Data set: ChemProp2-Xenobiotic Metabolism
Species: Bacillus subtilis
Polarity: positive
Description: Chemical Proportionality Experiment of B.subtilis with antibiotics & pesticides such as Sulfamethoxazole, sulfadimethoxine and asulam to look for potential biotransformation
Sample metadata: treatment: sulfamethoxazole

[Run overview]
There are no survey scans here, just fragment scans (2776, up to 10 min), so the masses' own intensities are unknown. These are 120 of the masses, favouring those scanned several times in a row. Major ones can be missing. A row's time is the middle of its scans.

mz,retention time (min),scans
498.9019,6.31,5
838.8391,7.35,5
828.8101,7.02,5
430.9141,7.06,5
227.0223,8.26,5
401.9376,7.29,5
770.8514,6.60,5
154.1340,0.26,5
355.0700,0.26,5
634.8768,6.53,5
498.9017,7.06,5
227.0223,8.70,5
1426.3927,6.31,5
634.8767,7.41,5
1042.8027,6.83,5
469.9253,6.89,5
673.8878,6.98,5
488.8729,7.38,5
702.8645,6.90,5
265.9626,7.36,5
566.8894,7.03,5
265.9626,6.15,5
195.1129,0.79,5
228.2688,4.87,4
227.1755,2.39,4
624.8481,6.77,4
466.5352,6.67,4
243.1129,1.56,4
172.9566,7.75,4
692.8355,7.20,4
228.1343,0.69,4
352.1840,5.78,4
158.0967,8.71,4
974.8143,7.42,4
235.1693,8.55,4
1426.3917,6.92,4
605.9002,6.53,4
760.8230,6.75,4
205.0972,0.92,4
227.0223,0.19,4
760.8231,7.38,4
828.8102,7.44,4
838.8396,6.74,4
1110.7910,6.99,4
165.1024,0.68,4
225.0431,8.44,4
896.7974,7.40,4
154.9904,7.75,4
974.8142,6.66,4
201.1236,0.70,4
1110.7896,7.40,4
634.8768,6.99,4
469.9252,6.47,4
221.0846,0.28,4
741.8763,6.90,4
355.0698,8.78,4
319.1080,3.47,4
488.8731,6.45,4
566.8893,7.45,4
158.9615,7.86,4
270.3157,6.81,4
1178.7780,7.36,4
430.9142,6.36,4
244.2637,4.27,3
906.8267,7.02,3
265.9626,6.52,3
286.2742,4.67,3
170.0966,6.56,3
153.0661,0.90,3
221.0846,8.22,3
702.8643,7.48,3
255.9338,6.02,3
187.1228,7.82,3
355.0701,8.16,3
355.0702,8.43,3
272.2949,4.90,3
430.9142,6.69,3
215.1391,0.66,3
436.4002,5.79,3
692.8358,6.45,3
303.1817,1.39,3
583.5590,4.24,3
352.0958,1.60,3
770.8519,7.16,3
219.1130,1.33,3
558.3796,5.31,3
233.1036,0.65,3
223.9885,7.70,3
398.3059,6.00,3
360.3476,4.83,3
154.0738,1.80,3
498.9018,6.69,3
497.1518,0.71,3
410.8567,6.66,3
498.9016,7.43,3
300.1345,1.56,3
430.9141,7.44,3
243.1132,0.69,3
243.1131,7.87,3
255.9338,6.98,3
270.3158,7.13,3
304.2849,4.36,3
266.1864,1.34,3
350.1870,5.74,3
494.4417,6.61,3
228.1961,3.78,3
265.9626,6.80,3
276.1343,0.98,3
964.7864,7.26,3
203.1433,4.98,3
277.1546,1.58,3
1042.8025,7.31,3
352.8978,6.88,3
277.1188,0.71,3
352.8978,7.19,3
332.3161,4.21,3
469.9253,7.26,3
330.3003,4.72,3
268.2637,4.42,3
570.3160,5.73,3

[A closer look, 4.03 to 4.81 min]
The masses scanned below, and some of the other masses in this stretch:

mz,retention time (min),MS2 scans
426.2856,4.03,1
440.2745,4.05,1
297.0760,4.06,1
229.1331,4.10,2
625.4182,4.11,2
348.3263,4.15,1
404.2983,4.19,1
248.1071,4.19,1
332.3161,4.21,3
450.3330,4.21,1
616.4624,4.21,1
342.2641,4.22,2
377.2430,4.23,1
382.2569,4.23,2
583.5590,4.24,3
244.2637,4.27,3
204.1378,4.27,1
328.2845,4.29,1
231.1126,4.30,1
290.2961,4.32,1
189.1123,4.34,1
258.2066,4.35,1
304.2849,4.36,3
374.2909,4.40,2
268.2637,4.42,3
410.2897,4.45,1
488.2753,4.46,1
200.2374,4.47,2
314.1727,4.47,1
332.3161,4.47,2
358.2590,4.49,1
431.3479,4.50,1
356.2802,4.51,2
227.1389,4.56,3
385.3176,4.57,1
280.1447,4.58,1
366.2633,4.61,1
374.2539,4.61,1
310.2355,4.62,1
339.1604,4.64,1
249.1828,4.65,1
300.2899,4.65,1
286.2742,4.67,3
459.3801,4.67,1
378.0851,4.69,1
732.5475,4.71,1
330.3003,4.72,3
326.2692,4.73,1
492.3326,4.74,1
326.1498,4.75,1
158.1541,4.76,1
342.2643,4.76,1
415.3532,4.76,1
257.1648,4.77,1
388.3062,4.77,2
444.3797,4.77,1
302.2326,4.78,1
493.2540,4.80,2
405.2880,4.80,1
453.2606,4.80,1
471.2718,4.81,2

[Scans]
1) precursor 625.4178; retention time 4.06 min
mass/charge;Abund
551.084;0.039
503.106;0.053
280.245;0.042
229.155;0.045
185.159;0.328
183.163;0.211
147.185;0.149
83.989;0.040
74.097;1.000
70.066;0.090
Fragments with one fitting formula: 74.097 C4H12N+, 70.066 C4H8N+. Formula: undetermined. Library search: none.

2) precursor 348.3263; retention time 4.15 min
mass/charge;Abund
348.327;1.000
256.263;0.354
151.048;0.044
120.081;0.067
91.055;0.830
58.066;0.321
Ion C23H42NO+, likely [M]+ of C23H42NO; structure open. Estimated probability 0.95.
Annotated peaks: 58.066 C3H8N+ | 91.055 C7H7+ | 120.081 C8H10N+ | 256.263 C16H34NO+ | 348.327 C23H42NO+ (precursor)
Candidates for C23H42NO [M]+, with the chance of each: 0.18 C[N+](C)(CCCCCCCCCCCCCCO)Cc1ccccc1 (in silico) | 0.82 something else

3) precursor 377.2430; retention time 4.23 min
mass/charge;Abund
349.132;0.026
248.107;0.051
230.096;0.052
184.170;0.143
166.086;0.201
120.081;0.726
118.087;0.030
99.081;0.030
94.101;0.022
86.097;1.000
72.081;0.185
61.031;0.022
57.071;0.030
Ion C21H33N2O4+, likely [M+H]+ of C21H32N2O4; structure open. Estimated probability 0.95. Class: Carboxylic acids and derivatives.
Annotated peaks: 72.081 C4H10N+ | 86.097 C5H12N+ | 120.081 C8H10N+ | 166.086 C9H12NO2+ | 184.170 C11H22NO+

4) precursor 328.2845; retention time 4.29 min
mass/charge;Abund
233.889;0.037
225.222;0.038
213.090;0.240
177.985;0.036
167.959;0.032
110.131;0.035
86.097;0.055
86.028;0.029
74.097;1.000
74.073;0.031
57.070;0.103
Ion C19H38NO3+, likely [M+H]+ of C19H37NO3; structure open. Estimated probability 0.93. Class: Carboxylic acids and derivatives.
Annotated peaks: 57.070 C4H9+ | 74.097 C4H12N+ | 86.097 C5H12N+

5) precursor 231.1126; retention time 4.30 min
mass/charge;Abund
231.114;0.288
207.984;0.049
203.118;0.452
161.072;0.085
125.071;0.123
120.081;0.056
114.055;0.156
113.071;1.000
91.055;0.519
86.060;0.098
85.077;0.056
Ion C13H15N2O2+, likely [M+H]+ of C13H14N2O2; structure open. Estimated probability 0.71.
Annotated peaks: 85.077 C4H9N2+ | 86.060 C4H8NO+ | 91.055 C7H7+ | 113.071 C5H9N2O+ | 114.055 C5H8NO2+ | 120.081 C8H10N+ | 125.071 C6H9N2O+ | 161.072 C9H9N2O+ | 203.118 C12H15N2O+ | 231.114 C13H15N2O2+ (precursor)

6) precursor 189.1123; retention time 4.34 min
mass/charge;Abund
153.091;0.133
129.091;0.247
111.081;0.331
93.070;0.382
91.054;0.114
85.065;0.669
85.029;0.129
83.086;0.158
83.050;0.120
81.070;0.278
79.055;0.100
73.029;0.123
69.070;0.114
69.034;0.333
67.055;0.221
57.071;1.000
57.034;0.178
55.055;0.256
Composition C9H17O4+; not identified further. Estimated probability 0.99.
Annotated peaks: 55.055 C4H7+ | 57.034 C3H5O+ | 57.071 C4H9+ | 67.055 C5H7+ | 69.034 C4H5O+ | 69.070 C5H9+ | 73.029 C3H5O2+ | 79.055 C6H7+ | 81.070 C6H9+ | 83.050 C5H7O+ | 83.086 C6H11+ | 85.029 C4H5O2+ | 85.065 C5H9O+ | 91.054 C7H7+ | 93.070 C7H9+ | 111.081 C7H11O+ | 129.091 C7H13O2+ | 153.091 C9H13O2+

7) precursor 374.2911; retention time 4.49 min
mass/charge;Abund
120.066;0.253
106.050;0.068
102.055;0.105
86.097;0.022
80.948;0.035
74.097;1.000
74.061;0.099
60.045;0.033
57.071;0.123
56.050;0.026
Ion C20H40NO5+, likely [M+H]+ of C20H39NO5; structure open. Estimated probability 0.91.
Annotated peaks: 57.071 C4H9+ | 74.061 C3H8NO+ | 74.097 C4H12N+ | 102.055 C4H8NO2+ | 106.050 C3H8NO3+ | 120.066 C4H10NO3+

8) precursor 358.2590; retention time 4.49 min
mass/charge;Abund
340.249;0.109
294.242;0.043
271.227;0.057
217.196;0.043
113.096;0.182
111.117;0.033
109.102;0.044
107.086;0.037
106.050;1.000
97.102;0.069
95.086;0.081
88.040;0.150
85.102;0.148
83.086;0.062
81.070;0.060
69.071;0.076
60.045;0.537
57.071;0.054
Ion C19H36NO5+, likely [M+H]+ of C19H35NO5; structure open. Estimated probability 0.99. Class: Carboxylic acids and derivatives.
Annotated peaks: 57.071 C4H9+ | 60.045 C2H6NO+ | 69.071 C5H9+ | 81.070 C6H9+ | 83.086 C6H11+ | 85.102 C6H13+ | 88.040 C3H6NO2+ | 95.086 C7H11+ | 97.102 C7H13+ | 106.050 C3H8NO3+ | 109.102 C8H13+ | 113.096 C7H13O+ | 217.196 C16H25+ | 271.227 C16H31O3+ | 340.249 C19H34NO4+
Candidates for C19H35NO5 [M+H]+, with the chance of each: 0.09 CCCCCCC(=O)CCCCCCCCC(=O)NC(CO)C(=O)O (in silico) | 0.03 CCCCCCCC(=O)CCCCCCCC(=O)NC(CO)C(=O)O (in silico) | 0.88 something else

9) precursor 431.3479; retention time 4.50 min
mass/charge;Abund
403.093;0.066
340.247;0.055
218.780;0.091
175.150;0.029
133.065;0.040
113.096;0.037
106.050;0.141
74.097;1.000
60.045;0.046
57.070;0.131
Fragments with one fitting formula: 106.050 C3H8NO3+, 57.070 C4H9+. Formula: undetermined. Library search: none.

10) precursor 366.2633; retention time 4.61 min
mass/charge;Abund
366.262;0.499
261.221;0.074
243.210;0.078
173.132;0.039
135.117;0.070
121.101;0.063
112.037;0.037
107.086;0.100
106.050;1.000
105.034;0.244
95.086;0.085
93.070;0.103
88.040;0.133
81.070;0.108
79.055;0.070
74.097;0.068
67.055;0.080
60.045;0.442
Ion C21H36NO4+, likely [M+H]+ of C21H35NO4; structure open. Estimated probability 0.96. Class: Carboxylic acids and derivatives.
Annotated peaks: 60.045 C2H6NO+ | 67.055 C5H7+ | 74.097 C4H12N+ | 79.055 C6H7+ | 81.070 C6H9+ | 88.040 C3H6NO2+ | 93.070 C7H9+ | 95.086 C7H11+ | 105.034 C7H5O+ | 106.050 C3H8NO3+ | 107.086 C8H11+ | 121.101 C9H13+ | 135.117 C10H15+ | 366.262 C21H36NO4+ (precursor)

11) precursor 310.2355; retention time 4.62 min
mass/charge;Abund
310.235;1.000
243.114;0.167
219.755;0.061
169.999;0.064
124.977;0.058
Composition C16H33NNaO3+; not identified further. Another ion of the same compound would help confirm this.

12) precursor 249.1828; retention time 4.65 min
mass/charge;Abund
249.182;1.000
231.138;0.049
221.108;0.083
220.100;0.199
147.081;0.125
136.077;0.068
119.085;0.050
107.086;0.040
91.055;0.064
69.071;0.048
Composition C14H26NaO2+; not identified further. Another ion of the same compound would help confirm this.

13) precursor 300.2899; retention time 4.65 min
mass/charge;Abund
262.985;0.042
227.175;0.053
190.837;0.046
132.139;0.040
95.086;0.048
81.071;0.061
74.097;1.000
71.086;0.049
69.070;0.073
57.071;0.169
Composition C18H38NO2+; not identified further. Estimated probability 1.00.
Annotated peaks: 57.071 C4H9+ | 69.070 C5H9+ | 71.086 C5H11+ | 74.097 C4H12N+ | 81.071 C6H9+ | 95.086 C7H11+

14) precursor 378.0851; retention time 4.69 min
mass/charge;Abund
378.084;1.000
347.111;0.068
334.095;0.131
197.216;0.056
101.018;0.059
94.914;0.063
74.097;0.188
Composition C21H13N3NaO3+; not identified further. Another ion of the same compound would help confirm this.

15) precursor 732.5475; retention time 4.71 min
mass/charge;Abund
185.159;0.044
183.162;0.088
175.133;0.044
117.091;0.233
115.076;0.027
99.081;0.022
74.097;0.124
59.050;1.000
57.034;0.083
[M+NH4]+ of C36H74O13: PPG (12), CC(O)COC(C)COC(C)COC(C)COC(C)COC(C)COC(C)COC(C)COC(C)COC(C)COC(C)COC(C)CO. Estimated probability 0.90. Class: Organooxygen compounds.
Annotated peaks: 57.034 C3H5O+ | 59.050 C3H7O+ | 117.091 C6H13O2+ | 175.133 C9H19O3+
Candidates for C36H74O13 [M+NH4]+, with the chance of each: 0.90 PPG (12), CC(O)COC(C)COC(C)COC(C)COC(C)COC(C)COC(C)COC(C)COC(C)COC(C)COC(C)COC(C)CO | 0.10 something else

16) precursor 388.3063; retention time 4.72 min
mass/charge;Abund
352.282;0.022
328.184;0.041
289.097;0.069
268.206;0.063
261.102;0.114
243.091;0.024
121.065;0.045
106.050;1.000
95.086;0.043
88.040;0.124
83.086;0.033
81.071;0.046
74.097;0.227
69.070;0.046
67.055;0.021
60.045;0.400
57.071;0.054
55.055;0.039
Ion C21H42NO5+, likely [M+H]+ of C21H41NO5; structure open. Estimated probability 0.97. Class: Carboxylic acids and derivatives.
Annotated peaks: 57.071 C4H9+ | 60.045 C2H6NO+ | 69.070 C5H9+ | 74.097 C4H12N+ | 81.071 C6H9+ | 88.040 C3H6NO2+ | 95.086 C7H11+ | 106.050 C3H8NO3+ | 121.065 C8H9O+
Candidates for C21H41NO5 [M+H]+, with the chance of each: 0.15 CCCCCCC(O)CCCCCCCCCCC(=O)NC(CO)C(=O)O (in silico) | 0.05 CCCCCCCCCCCCCCCC(O)CC(=O)NC(CO)C(=O)O (in silico) | 0.03 Mycestericin F, CCCCCCC(=O)CCCCCCCCCCC(O)C(N)(CO)C(=O)O | 0.77 something else

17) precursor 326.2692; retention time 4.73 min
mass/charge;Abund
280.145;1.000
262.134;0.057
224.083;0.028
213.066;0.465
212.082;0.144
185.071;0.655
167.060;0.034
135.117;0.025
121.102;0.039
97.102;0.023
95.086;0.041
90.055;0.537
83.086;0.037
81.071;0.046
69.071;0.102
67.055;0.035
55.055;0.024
Ion formula probably C19H36NO3+. Some main peaks are unassigned, so the spectrum may be mixed.

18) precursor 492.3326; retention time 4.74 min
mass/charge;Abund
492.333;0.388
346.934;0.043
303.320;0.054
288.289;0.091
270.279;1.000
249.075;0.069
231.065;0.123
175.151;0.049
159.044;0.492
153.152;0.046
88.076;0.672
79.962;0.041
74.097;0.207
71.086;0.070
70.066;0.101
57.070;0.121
Fragments with one fitting formula: 88.076 C4H10NO+, 71.086 C5H11+, 70.066 C4H8N+, 57.070 C4H9+. Formula: undetermined. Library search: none.

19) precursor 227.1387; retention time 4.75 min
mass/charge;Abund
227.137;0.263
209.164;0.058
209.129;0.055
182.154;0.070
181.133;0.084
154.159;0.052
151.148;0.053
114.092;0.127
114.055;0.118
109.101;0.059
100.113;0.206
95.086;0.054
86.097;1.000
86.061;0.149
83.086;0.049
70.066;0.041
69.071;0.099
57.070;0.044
Ion C11H19N2O3+, likely [M+H]+ of C11H18N2O3; structure open. Estimated probability 0.80.
Annotated peaks: 57.070 C4H9+ | 69.071 C5H9+ | 70.066 C4H8N+ | 83.086 C6H11+ | 86.061 C4H8NO+ | 86.097 C5H12N+ | 95.086 C7H11+ | 100.113 C6H14N+ | 109.101 C8H13+ | 114.055 C5H8NO2+ | 114.092 C6H12NO+ | 181.133 C10H17N2O+ | 209.129 C11H17N2O2+ | 227.137 C11H19N2O3+ (precursor)
Candidates for C11H18N2O3 [M+H]+, with the chance of each: 0.15 cyclo(L-Leu-L-4-Hyp), CC(C)CC1NC(=O)C2CC(O)CN2C1=O | 0.11 CC(C)CC1NC(=O)C2C(O)CCN2C1=O | 0.06 CCC(C)C1NC(=O)C2CC(O)CN2C1=O | 0.04 CCC(C)C1NC(=O)C2C(O)CCN2C1=O | 0.03 CC(C)CC1N=C(O)C2CCC(O)N2C1=O | 0.61 something else

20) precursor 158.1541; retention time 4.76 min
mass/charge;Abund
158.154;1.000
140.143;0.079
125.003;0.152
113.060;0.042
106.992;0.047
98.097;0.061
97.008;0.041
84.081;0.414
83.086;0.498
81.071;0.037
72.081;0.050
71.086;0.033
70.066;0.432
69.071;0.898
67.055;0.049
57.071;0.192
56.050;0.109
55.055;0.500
Ion C9H20NO+, likely [M+H]+ of C9H19NO; structure open. Estimated probability 0.76.
Annotated peaks: 55.055 C4H7+ | 56.050 C3H6N+ | 57.071 C4H9+ | 67.055 C5H7+ | 69.071 C5H9+ | 70.066 C4H8N+ | 72.081 C4H10N+ | 81.071 C6H9+ | 83.086 C6H11+ | 84.081 C5H10N+ | 98.097 C6H12N+ | 140.143 C9H18N+ | 158.154 C9H20NO+ (precursor)

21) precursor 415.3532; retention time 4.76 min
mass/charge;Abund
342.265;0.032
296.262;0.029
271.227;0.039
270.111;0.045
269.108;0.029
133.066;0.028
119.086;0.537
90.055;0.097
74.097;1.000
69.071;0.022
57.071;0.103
Ion formula probably C23H47N2O4+. Another ion of the same compound would help confirm this. Estimated probability 0.76.
Annotated peaks: 57.071 C4H9+ | 74.097 C4H12N+ | 90.055 C3H8NO2+ | 119.086 C9H11+

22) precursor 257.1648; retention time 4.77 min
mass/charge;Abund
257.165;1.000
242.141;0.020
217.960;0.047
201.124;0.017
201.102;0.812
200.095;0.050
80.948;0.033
Ion C16H21N2O+, likely [M+H]+ of C16H20N2O; structure open. Estimated probability 0.85.
Annotated peaks: 201.102 C12H13N2O+ | 257.165 C16H21N2O+ (precursor)

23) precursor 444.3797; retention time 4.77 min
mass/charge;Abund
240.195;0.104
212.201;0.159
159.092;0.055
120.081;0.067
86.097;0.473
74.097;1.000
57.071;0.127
Fragments with one fitting formula: 159.092 C10H11N2+, 120.081 C8H10N+, 86.097 C5H12N+, 74.097 C4H12N+. Possible markers: 86.097 (leucine or isoleucine immonium). Tentative formulas, best first: C24H50N3O4+ 0.35. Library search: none.

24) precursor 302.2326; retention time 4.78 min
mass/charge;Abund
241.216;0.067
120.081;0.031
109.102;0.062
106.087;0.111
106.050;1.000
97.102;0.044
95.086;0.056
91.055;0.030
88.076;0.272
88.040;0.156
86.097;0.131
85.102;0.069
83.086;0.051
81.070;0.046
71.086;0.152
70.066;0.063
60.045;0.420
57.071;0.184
[M+H]+ of C16H31NO4; a weak lead is Ser-C13:0, CCCCCCCCCCCCC(=O)NC(CO)C(=O)O or something close to it. This structure is predicted, not taken from a compound database. Estimated probability 0.77. Class: Carboxylic acids and derivatives.
Annotated peaks: 57.071 C4H9+ | 60.045 C2H6NO+ | 70.066 C4H8N+ | 71.086 C5H11+ | 81.070 C6H9+ | 83.086 C6H11+ | 85.102 C6H13+ | 86.097 C5H12N+ | 88.040 C3H6NO2+ | 88.076 C4H10NO+ | 95.086 C7H11+ | 97.102 C7H13+ | 106.050 C3H8NO3+ | 106.087 C4H12NO2+ | 109.102 C8H13+ | 241.216 C15H29O2+

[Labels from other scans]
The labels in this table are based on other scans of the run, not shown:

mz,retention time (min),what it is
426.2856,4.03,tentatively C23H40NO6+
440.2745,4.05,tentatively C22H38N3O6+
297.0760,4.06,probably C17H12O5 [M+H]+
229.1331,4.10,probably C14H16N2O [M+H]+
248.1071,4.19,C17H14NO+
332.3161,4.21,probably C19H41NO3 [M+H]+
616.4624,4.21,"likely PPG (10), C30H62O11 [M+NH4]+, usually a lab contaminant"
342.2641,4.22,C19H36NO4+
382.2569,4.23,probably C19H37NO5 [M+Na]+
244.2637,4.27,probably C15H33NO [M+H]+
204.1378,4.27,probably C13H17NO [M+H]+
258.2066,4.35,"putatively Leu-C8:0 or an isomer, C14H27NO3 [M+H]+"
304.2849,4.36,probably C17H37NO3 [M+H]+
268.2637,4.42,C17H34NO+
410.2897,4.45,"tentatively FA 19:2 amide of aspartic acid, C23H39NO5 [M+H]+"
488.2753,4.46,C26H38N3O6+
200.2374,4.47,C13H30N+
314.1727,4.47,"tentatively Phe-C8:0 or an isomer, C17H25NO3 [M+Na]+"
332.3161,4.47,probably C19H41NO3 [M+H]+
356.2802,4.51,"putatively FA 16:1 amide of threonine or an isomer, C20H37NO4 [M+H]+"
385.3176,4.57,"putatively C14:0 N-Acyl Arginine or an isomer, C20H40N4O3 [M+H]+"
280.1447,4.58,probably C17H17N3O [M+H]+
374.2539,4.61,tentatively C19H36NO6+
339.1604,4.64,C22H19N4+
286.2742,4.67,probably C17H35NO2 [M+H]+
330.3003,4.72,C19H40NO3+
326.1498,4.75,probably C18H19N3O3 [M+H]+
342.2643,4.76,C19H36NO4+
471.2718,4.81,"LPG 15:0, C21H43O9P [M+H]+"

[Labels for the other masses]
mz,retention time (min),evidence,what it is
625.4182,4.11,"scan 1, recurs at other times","unknown (perhaps background, or a peak's tail)"
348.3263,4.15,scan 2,probably C23H42NO [M]+
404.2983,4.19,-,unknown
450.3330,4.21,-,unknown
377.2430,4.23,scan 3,probably C21H32N2O4 [M+H]+
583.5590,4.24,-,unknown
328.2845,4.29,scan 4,probably C19H37NO3 [M+H]+
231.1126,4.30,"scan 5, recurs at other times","probably C13H14N2O2 [M+H]+ (perhaps background, or a peak's tail)"
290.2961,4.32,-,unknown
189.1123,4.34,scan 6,C9H17O4+
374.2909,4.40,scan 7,probably C20H39NO5 [M+H]+
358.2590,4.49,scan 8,probably C19H35NO5 [M+H]+
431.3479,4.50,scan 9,unknown
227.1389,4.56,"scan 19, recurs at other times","probably C11H18N2O3 [M+H]+ (perhaps background, or a peak's tail)"
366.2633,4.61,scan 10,probably C21H35NO4 [M+H]+
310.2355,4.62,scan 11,probably C16H33NNaO3+
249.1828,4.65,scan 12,probably C14H26NaO2+
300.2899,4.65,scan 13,C18H38NO2+
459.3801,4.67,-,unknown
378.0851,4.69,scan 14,probably C21H13N3NaO3+
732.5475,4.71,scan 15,"PPG (12), C36H74O13 [M+NH4]+, usually a lab contaminant"
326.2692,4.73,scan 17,tentatively C19H36NO3+ (the spectrum may be mixed)
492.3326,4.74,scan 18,unknown
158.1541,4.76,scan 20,probably C9H19NO [M+H]+
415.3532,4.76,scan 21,tentatively C23H47N2O4+
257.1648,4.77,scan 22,probably C16H20N2O [M+H]+
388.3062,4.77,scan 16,probably C21H41NO5 [M+H]+
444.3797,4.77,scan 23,unknown
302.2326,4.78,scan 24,"tentatively Ser-C13:0 or an isomer, C16H31NO4 [M+H]+"
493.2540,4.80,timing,probably [M+Na]+ of the molecule that gives 471.2718 (LPG 15:0)
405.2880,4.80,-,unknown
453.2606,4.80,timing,probably [M+H-H2O]+ of the molecule that gives 471.2718 (LPG 15:0)

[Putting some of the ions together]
- At 4.81 min, 3 masses probably come from one molecule, LPG 15:0 (C21H43O9P): 471.2718 [M+H]+, 493.2540 [M+Na]+ and 453.2606 [M+H-H2O]+.